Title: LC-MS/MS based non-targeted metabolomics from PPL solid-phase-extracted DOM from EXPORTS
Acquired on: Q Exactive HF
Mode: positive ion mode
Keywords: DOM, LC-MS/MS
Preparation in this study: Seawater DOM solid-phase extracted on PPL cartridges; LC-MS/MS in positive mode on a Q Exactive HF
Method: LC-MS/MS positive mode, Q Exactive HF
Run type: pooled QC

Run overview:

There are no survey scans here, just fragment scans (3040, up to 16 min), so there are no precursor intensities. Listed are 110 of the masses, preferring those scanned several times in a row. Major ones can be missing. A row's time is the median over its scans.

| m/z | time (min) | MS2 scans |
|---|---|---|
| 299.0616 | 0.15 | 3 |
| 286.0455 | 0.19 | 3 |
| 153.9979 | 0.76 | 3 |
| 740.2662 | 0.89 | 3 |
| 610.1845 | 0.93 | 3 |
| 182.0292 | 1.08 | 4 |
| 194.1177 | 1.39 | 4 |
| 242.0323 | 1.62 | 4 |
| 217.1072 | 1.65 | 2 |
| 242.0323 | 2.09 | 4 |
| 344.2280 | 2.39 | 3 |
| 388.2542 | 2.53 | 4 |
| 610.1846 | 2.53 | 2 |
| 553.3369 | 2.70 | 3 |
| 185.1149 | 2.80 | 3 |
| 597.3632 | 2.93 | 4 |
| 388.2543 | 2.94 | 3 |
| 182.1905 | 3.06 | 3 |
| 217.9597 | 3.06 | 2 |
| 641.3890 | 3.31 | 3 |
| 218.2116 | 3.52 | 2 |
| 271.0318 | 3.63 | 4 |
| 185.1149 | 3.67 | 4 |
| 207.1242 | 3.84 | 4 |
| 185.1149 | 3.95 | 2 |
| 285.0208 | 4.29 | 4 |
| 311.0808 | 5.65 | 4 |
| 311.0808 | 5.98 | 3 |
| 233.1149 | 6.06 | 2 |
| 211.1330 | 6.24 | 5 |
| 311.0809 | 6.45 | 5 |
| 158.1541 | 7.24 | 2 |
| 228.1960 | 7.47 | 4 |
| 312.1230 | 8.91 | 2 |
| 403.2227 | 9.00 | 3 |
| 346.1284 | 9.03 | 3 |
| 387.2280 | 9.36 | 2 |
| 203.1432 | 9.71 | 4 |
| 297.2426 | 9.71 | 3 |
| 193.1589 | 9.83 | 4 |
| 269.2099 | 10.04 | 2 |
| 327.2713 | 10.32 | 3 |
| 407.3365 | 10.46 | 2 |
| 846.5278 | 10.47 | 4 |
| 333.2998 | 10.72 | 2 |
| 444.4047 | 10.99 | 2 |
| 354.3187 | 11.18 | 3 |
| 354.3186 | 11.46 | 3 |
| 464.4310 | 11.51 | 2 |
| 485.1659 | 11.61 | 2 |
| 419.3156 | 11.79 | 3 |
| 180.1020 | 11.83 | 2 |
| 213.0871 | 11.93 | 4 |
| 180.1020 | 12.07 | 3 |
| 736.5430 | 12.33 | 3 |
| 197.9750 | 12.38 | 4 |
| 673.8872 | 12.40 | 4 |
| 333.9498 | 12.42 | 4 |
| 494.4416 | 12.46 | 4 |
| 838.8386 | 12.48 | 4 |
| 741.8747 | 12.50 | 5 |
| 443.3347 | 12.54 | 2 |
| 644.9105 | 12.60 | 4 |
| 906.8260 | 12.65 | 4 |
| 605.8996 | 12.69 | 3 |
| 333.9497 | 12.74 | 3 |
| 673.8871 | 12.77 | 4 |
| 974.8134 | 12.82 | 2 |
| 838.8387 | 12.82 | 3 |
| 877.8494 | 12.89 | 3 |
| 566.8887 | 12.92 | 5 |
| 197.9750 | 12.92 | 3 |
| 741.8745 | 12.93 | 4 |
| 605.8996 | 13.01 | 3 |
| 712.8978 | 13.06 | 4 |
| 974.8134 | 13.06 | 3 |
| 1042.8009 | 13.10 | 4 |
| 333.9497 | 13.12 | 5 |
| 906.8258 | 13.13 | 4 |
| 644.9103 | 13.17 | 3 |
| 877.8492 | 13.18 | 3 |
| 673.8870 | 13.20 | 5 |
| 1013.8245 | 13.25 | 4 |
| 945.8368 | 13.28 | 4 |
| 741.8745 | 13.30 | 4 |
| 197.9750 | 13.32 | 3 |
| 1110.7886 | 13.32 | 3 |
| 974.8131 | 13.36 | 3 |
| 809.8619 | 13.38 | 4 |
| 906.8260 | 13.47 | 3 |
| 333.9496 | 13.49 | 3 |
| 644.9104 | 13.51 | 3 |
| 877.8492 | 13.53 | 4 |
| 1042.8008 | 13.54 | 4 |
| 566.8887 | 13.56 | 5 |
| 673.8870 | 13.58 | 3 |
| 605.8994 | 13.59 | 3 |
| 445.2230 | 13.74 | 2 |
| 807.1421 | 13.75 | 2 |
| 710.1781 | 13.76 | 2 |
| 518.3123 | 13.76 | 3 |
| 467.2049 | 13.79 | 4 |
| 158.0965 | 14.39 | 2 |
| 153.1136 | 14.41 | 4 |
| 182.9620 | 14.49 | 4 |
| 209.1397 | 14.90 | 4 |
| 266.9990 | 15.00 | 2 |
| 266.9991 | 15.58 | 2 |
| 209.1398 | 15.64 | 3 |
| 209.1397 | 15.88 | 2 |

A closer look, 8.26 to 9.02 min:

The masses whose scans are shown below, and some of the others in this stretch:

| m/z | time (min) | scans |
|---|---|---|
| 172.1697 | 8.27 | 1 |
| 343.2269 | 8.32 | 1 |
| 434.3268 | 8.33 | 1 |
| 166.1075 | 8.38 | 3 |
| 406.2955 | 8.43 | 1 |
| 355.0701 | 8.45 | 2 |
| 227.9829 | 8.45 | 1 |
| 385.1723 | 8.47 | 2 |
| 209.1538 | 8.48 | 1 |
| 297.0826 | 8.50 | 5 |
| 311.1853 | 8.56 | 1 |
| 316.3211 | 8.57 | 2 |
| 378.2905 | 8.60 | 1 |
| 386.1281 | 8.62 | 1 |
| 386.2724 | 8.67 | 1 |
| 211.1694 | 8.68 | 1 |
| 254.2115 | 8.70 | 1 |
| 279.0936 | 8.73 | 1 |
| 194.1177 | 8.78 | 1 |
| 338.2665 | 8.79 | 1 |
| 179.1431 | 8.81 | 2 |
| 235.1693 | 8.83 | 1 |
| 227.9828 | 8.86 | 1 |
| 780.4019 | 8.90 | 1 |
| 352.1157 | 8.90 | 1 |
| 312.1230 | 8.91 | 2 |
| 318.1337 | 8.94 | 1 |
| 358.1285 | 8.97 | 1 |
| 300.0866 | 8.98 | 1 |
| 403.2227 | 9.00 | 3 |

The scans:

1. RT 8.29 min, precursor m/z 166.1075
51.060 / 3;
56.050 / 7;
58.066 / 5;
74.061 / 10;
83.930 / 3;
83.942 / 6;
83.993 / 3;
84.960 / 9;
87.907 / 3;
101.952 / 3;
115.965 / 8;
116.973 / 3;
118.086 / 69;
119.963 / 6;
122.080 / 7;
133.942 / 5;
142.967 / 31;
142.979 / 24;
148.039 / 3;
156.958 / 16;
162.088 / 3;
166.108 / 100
The ion is C6H16NO4+.

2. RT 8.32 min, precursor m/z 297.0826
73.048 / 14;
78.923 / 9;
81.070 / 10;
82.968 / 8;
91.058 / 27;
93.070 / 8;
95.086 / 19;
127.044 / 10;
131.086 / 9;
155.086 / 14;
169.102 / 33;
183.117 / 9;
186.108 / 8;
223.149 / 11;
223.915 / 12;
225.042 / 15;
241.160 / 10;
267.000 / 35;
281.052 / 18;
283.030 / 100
Likely iron adduct ion: FeC10H25O4S+. (p = 0.68)

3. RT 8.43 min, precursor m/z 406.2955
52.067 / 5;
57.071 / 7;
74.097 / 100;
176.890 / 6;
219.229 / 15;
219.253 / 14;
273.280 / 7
Tentative composition C24H40NO4+. (p = 0.71).
Peaks:
- 57.071 C4H9+
- 74.097 C4H12N+

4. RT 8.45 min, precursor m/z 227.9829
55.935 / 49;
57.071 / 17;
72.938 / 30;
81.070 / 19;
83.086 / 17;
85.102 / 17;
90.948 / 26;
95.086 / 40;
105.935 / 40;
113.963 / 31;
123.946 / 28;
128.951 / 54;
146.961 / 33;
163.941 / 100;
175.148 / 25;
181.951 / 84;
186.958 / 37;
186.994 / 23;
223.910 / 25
Likely inorganic or metal-containing ion. (p = 0.80)

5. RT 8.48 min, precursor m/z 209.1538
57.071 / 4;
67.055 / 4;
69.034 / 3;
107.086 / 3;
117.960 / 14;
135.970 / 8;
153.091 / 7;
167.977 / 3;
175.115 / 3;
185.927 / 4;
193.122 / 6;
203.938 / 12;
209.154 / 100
Tentative composition C13H21O2+.

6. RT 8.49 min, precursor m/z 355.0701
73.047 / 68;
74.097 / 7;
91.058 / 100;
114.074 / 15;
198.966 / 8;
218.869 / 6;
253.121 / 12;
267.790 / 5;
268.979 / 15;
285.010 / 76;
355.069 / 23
Likely siloxane background ion. (p = 0.95)

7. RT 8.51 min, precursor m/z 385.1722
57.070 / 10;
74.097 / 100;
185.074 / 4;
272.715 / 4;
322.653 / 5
Unknown.

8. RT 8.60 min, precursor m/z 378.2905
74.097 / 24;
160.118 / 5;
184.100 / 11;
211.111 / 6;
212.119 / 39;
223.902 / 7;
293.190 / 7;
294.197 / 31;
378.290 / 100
Level 4: C25H36N3+.
Peaks:
- 74.097 C4H12N+
- 184.100 C12H12N2+•
- 211.111 C13H13N3+•
- 212.119 C13H14N3+
- 293.190 C19H23N3+•
- 294.197 C19H24N3+ (C6H12 lost)
- 378.290 C25H36N3+ precursor

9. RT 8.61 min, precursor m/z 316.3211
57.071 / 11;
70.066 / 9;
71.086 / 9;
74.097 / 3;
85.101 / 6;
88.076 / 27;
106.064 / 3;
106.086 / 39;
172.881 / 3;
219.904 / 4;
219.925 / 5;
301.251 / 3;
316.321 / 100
The ion is C19H42NO2+. (p = 1.00).
Peaks:
- 57.071 C4H9+
- 71.086 C5H11+
- 85.101 C6H13+
- 316.321 C19H42NO2+ precursor

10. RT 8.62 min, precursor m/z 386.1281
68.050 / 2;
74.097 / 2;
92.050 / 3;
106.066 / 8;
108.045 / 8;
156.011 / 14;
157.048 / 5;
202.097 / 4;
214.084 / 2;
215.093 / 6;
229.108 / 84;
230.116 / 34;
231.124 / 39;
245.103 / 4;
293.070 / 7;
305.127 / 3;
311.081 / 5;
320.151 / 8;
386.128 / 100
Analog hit: Sulfapyrazole | Cc1cc(NS(=O)(=O)c2ccc(N)cc2)n(-c2ccccc2)n1 | [M+H]+ | delta +57.0215 | +C2H3NO. Ion C18H20N5O3S+, neutral C18H19N5O3S. The formula is firmer than the structure.
Peaks:
- 68.050 C4H6N+
- 92.050 C6H6N+
- 106.066 C7H8N+
- 108.045 C6H6NO+
- 156.011 C6H6NO2S+
- 202.097 C11H12N3O+
- 215.093 C11H11N4O+
- 229.108 C12H13N4O+
- 230.116 C12H14N4O+•
- 231.124 C12H15N4O+
- 293.070 C12H13N4O3S+ (C6H7N lost)
- 386.128 C18H20N5O3S+ precursor

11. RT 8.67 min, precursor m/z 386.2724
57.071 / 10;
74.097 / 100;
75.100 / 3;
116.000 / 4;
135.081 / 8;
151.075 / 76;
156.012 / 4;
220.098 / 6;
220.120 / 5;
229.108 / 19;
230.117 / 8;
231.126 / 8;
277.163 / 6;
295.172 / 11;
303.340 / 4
Candidate ion formulas, none certain: C21H40NO3S+ 0.68. The first would be C21H39NO3S as [M+H]+. Assuming C21H40NO3S+: assigned product ions: 156.012 C6H6NO2S+, 151.075 C9H11O2+, 135.081 C9H11O+, 74.097 C4H12N+, 57.071 C4H9+.

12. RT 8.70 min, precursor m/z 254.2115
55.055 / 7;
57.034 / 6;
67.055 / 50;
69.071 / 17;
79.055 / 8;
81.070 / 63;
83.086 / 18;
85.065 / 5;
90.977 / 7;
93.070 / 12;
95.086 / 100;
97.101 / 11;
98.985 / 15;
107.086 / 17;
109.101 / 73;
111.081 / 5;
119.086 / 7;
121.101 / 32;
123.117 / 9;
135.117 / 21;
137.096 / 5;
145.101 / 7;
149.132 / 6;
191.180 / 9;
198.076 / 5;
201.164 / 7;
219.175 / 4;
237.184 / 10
The ion is C15H28NO2+. (p = 1.00).
Peaks:
- 55.055 C4H7+
- 57.034 C3H5O+
- 67.055 C5H7+
- 69.071 C5H9+
- 79.055 C6H7+
- 81.070 C6H9+
- 83.086 C6H11+
- 85.065 C5H9O+
- 93.070 C7H9+
- 95.086 C7H11+
- 97.101 C7H13+
- 107.086 C8H11+
- 109.101 C8H13+
- 111.081 C7H11O+
- 119.086 C9H11+
- 121.101 C9H13+
- 123.117 C9H15+
- 135.117 C10H15+
- 137.096 C9H13O+
- 149.132 C11H17+
- 191.180 C14H23+ (CH5NO2 lost)
- 201.164 C15H21+ (2 H2O + NH3 lost)
- 219.175 C15H23O+ (H2O + NH3 lost)

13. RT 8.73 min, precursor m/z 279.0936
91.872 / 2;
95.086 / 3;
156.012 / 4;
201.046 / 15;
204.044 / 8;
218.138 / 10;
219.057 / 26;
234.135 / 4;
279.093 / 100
Tentative composition C18H16OP+.

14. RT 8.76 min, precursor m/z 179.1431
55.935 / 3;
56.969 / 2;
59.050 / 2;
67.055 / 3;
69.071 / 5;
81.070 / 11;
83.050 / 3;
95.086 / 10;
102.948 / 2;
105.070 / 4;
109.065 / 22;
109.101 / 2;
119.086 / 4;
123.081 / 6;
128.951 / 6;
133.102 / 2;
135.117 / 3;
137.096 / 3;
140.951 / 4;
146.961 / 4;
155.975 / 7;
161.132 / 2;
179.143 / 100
The ion is C12H19O+. (p = 1.00).
Peaks:
- 59.050 C3H7O+
- 67.055 C5H7+
- 69.071 C5H9+
- 81.070 C6H9+ (C6H10O lost)
- 83.050 C5H7O+ (C7H12 lost)
- 95.086 C7H11+ (C5H8O lost)
- 105.070 C8H9+ (C4H10O lost)
- 109.065 C7H9O+ (C5H10 lost)
- 109.101 C8H13+ (C4H6O lost)
- 119.086 C9H11+ (C3H8O lost)
- 123.081 C8H11O+ (C4H8 lost)
- 133.102 C10H13+ (C2H6O lost)
- 135.117 C10H15+ (C2H4O lost)
- 137.096 C9H13O+ (C3H6 lost)
- 161.132 C12H17+ (H2O lost)
- 179.143 C12H19O+ precursor

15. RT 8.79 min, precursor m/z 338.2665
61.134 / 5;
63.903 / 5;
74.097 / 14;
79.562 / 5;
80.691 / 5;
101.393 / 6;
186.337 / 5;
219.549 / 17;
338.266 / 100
Tentative composition C18H37NNaO3+. This ion alone may not settle the call.

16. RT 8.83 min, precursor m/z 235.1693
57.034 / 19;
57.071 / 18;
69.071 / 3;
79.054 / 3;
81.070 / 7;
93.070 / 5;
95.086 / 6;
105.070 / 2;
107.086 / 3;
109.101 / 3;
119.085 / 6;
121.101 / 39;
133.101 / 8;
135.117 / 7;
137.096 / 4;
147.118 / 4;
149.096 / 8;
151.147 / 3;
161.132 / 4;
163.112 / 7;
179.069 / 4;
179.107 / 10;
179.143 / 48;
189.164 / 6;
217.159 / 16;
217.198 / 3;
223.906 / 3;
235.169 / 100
The ion is C15H23O2+. (p = 1.00).
Peaks:
- 57.034 C3H5O+
- 57.071 C4H9+
- 69.071 C5H9+
- 79.054 C6H7+
- 81.070 C6H9+
- 93.070 C7H9+
- 95.086 C7H11+
- 105.070 C8H9+
- 107.086 C8H11+
- 109.101 C8H13+
- 119.085 C9H11+
- 121.101 C9H13+
- 133.101 C10H13+
- 135.117 C10H15+
- 137.096 C9H13O+ (C6H10O lost)
- 147.118 C11H15+ (C4H8O2 lost)
- 149.096 C10H13O+ (C5H10O lost)
- 161.132 C12H17+ (C3H6O2 lost)
- 163.112 C11H15O+ (C4H8O lost)
- 179.107 C11H15O2+ (C4H8 lost)
- 179.143 C12H19O+ (C3H4O lost)
- 189.164 C14H21+ (CH2O2 lost)
- 217.159 C15H21O+ (H2O lost)
- 235.169 C15H23O2+ precursor

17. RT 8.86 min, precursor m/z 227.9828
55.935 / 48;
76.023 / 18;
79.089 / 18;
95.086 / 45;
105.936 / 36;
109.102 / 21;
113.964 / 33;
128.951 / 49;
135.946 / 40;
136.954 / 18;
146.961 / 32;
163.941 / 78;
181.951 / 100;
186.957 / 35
Likely inorganic or metal-containing ion. (p = 0.80)

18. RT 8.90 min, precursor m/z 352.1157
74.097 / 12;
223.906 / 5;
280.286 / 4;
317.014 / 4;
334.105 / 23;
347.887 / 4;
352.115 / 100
Mass differences fit H2O to 334.105. Candidate ion formulas, none certain: C18H19NNaO5+ 0.54; C18H17F3NO3+ 0.10. The first would be C18H19NO5 as [M+Na]+. Assuming C18H19NNaO5+: peaks explained: 334.105 C18H17NNaO4+, 74.097 C4H12N+.

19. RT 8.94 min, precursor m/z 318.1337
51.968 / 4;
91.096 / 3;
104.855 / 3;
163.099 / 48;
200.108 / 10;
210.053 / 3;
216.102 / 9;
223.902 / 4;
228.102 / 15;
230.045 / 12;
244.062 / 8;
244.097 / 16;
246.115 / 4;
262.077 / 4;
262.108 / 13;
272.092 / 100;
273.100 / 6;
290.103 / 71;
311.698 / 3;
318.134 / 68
Tentative composition C17H20NO5+. (p = 0.90).
Peaks:
- 163.099 C10H13NO+•
- 200.108 C13H14NO+
- 216.102 C13H14NO2+
- 228.102 C14H14NO2+ (C3H6O3 lost)
- 230.045 C12H8NO4+ (C5H12O lost)
- 244.062 C13H10NO4+ (C4H10O lost)
- 244.097 C14H14NO3+ (C3H6O2 lost)
- 262.108 C14H16NO4+ (C3H4O lost)
- 272.092 C15H14NO4+ (C2H6O lost)
- 290.103 C15H16NO5+ (C2H4 lost)
- 318.134 C17H20NO5+ precursor

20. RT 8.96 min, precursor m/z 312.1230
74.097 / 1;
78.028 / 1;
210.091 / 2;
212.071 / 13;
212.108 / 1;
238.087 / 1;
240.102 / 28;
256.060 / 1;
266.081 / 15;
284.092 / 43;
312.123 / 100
The ion is C18H18NO4+. (p = 1.00).
Peaks:
- 210.091 C14H12NO+
- 212.071 C13H10NO2+
- 240.102 C15H14NO2+ (C3H4O2 lost)
- 266.081 C16H12NO3+ (C2H6O lost)
- 284.092 C16H14NO4+ (C2H4 lost)
- 312.123 C18H18NO4+ precursor

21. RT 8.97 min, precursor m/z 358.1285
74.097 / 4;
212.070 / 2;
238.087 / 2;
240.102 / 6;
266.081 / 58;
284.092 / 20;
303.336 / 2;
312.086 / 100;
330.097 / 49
C19H20NO6+; most likely C19H19NO6 as [M+H]+. No structure assigned. (p = 0.85).
Possible structures for C19H19NO6 [M+H]+ (probability):
- CCOC(=O)c1cn2c(cc1=O)-c1cc3c(cc1CC2)OCC(O)CO3 (0.10)
- none of these (0.90)
Peaks:
- 74.097 C4H12N+
- 240.102 C15H14NO2+
- 266.081 C16H12NO3+ (C3H8O3 lost)
- 284.092 C16H14NO4+ (C3H6O2 lost)
- 312.086 C17H14NO5+ (C2H6O lost)
- 330.097 C17H16NO6+ (C2H4 lost)

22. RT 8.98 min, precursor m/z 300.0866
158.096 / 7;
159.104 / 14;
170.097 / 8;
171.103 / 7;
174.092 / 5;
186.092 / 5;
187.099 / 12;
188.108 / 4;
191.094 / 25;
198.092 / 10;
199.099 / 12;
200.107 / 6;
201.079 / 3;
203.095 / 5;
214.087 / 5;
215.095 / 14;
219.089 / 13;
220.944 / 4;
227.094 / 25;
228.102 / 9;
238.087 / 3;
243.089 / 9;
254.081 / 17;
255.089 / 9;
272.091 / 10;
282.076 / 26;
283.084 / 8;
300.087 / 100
The ion is C16H14NO5+. (p = 0.98).
Peaks:
- 170.097 C12H12N+
- 186.092 C12H12NO+
- 198.092 C13H12NO+
- 199.099 C13H13NO+•
- 200.107 C13H14NO+ (C3O4 lost)
- 201.079 C12H11NO2+•
- 214.087 C13H12NO2+ (C3H2O3 lost)
- 215.095 C13H13NO2+•
- 227.094 C14H13NO2+•
- 228.102 C14H14NO2+ (C2O3 lost)
- 238.087 C15H12NO2+ (CH2O3 lost)
- 243.089 C14H13NO3+•
- 254.081 C15H12NO3+ (CH2O2 lost)
- 255.089 C15H13NO3+•
- 282.076 C16H12NO4+ (H2O lost)
- 283.084 C16H13NO4+•
- 300.087 C16H14NO5+ precursor

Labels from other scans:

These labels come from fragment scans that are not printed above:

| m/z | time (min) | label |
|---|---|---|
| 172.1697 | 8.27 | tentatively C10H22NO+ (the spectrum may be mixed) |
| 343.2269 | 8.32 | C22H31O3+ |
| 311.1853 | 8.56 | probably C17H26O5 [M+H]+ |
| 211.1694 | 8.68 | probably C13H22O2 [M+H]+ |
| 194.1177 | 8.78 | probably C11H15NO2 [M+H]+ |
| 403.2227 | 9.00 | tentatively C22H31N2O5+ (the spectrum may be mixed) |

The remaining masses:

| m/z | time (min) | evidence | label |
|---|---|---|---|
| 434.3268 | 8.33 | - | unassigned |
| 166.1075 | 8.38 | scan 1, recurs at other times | probably C6H16NO4+ (perhaps background, or a peak's tail) |
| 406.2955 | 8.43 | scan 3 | tentatively C24H40NO4+ |
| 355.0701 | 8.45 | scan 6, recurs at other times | probably a siloxane background ion (perhaps background, or a peak's tail) |
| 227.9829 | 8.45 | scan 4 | probably an inorganic or metal-containing ion |
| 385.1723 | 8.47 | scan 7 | unassigned |
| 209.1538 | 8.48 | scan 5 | tentatively C13H21O2+ |
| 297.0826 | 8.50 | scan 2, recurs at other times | probably an iron adduct ion (perhaps background, or a peak's tail) |
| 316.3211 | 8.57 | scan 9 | C19H42NO2+ |
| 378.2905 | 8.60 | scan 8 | C25H36N3+ |
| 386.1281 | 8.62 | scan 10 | probably C18H19N5O3S [M+H]+ |
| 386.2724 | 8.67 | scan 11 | unassigned |
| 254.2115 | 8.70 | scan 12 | C15H28NO2+ |
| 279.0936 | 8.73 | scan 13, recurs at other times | tentatively C18H16OP+ (perhaps background, or a peak's tail) |
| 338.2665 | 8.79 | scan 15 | tentatively C18H37NNaO3+ |
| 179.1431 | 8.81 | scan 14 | C12H19O+ |
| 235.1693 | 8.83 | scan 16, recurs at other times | C15H23O2+ (perhaps background, or a peak's tail) |
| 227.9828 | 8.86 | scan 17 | probably an inorganic or metal-containing ion |
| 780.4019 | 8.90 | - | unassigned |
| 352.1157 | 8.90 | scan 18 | unassigned |
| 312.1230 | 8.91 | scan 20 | C18H18NO4+ |
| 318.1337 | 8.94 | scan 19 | tentatively C17H20NO5+ |
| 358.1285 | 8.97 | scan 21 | probably C19H19NO6 [M+H]+ |
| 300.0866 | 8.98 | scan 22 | C16H14NO5+ |